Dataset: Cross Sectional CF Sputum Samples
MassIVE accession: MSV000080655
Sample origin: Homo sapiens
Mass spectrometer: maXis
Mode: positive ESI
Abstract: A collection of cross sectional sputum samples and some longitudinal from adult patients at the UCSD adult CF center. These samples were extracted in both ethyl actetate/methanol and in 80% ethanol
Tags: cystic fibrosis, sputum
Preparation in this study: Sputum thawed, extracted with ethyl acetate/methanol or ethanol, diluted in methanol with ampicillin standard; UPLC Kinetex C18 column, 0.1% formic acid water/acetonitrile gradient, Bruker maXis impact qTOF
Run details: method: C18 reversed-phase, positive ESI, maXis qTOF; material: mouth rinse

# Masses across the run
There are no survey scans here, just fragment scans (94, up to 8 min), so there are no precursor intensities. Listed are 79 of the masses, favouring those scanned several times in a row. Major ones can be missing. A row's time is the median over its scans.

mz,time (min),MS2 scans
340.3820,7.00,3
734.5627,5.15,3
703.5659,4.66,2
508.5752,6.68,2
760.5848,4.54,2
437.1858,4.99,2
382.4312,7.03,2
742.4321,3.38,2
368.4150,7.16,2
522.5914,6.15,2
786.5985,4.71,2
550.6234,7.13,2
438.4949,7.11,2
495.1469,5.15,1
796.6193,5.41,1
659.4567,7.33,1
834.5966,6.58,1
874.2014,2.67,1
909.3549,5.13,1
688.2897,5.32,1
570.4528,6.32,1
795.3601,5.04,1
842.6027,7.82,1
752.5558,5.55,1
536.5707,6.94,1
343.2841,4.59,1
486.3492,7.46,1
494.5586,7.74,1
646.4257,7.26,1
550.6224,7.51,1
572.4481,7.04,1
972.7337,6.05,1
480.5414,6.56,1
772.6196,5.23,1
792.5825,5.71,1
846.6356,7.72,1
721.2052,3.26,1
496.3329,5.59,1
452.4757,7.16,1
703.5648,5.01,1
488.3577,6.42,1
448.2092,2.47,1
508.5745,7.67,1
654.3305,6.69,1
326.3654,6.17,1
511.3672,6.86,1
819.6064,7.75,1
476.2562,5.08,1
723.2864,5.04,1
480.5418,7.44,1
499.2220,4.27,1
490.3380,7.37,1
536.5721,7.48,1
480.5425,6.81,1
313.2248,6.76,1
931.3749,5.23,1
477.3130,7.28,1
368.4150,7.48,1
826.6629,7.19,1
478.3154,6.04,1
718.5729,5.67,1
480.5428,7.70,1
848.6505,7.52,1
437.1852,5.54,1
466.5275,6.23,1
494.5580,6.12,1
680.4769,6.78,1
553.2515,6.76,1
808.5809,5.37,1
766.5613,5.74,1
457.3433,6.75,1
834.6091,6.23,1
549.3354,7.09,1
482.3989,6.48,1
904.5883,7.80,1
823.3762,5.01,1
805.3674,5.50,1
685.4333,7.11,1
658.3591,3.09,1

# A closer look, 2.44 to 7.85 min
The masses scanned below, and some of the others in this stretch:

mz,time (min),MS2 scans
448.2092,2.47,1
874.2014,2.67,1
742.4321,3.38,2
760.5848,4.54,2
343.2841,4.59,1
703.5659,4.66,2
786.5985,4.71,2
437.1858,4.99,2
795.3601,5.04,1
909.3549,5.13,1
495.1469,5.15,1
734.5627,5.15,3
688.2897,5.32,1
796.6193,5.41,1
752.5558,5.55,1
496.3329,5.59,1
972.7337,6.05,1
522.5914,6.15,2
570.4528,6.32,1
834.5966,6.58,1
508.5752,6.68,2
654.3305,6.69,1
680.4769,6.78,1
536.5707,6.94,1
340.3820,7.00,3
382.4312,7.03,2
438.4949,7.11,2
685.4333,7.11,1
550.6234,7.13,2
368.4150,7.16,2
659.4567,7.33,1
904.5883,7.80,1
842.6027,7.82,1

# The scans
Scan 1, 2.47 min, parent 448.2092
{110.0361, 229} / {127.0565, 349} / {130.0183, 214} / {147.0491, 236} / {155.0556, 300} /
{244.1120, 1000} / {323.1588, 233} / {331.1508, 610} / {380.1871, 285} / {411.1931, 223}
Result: No confident formula. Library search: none.

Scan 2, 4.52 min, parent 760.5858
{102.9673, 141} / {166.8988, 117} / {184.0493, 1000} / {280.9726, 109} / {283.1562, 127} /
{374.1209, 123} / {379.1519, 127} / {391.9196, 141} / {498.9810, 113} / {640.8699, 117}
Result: Best ion formula, uncertain: C42H83NO8P+.

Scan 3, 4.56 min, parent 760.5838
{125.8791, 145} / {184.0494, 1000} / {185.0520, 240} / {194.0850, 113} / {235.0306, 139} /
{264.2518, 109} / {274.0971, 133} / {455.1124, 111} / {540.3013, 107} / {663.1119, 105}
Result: Best ion formula, uncertain: C42H83NO8P+. Estimated probability 0.87. Class: Glycerophospholipids.

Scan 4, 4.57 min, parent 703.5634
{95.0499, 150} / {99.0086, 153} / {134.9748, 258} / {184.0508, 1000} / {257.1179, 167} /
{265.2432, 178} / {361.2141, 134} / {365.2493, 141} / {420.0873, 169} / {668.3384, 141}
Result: Small ions: 99.0086 C4H3O3+, 95.0499 C6H7O+. No confident formula. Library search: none.

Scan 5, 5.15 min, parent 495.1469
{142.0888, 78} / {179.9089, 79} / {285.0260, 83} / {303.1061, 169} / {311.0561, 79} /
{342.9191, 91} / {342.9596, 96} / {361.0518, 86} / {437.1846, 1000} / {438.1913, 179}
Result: Best ion formula, uncertain: C21H28NaO12+. Much of the strong signal is not assigned to this ion.

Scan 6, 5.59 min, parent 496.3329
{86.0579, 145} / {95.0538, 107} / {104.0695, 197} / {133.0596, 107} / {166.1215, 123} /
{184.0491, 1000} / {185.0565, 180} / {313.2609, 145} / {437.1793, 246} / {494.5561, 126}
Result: Small ions: 104.0695 C4H10NO2+. No confident formula. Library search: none.

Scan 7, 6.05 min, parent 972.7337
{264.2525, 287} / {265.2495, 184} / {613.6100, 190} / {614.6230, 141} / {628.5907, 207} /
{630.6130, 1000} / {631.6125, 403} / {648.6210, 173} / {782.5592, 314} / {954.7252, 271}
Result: Best ion formula, uncertain: C54H102NO13+.

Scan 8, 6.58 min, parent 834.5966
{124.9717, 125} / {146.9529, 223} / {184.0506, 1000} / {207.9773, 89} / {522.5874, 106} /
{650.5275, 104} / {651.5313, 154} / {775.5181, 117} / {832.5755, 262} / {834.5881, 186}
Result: Best ion formula, uncertain: C46H86NNaO8P+. Estimated probability 0.58.
Peak formulas, by exact mass: 834.5881 C46H86NNaO8P+ (precursor) | 207.9773 C6H4NNaO4P+

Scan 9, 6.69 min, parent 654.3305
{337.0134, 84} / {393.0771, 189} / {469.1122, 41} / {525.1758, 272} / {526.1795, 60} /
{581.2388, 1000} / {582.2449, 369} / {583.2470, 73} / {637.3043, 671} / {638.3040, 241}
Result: Best ion formula, uncertain: C33H54NO8P2+. This spectrum alone may not be enough to confirm it. Estimated probability 0.66.
Peak formulas, by exact mass: 638.3040 C32H50NO8P2+ loss of CH4 | 637.3043 C33H51O8P2+ loss of NH3 | 581.2388 C29H43O8P2+ loss of C4H11N

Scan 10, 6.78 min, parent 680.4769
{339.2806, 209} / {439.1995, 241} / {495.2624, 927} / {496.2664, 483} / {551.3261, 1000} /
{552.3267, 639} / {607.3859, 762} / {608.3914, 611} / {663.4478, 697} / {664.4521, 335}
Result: Best ion formula, uncertain: C42H67NO4P+.

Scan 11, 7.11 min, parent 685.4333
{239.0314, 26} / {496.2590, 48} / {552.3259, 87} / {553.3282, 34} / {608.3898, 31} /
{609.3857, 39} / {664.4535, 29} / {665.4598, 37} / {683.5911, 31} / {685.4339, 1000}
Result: Ion formula C42H63NaO4P+; adduct and structure open. This ion alone may not settle the call.

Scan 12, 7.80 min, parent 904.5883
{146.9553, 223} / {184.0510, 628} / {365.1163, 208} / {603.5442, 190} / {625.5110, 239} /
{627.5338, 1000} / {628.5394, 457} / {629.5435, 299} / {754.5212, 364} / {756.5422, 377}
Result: Best ion formula, uncertain: C47H87NO13P+. Estimated probability 0.58.
Peak formulas, by exact mass: 627.5338 C41H71O4+ | 603.5442 C36H76O4P+

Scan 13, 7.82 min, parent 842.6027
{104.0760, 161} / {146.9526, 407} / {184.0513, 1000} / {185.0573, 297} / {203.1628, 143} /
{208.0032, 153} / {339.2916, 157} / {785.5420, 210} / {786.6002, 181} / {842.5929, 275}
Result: No confident formula. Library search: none.

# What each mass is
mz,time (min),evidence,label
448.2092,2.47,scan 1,not assigned
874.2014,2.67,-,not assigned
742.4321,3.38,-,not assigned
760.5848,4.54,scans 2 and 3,tentatively C42H83NO8P+
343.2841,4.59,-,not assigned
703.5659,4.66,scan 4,not assigned
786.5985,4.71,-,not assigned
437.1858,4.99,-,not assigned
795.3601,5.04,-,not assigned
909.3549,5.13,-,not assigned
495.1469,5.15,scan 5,tentatively C21H28NaO12+ (the spectrum may be mixed)
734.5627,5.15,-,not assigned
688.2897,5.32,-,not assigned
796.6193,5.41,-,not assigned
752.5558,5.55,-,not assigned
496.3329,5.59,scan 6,not assigned
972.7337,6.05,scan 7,tentatively C54H102NO13+
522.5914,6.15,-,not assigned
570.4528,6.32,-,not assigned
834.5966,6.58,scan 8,tentatively C46H86NNaO8P+
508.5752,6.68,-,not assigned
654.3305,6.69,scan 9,tentatively C33H54NO8P2+
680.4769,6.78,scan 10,tentatively C42H67NO4P+
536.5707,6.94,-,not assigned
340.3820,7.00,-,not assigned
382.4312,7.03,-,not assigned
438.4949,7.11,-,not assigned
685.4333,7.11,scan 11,probably C42H63NaO4P+
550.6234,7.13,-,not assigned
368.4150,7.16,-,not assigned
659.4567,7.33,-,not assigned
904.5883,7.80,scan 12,tentatively C47H87NO13P+
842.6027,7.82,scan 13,not assigned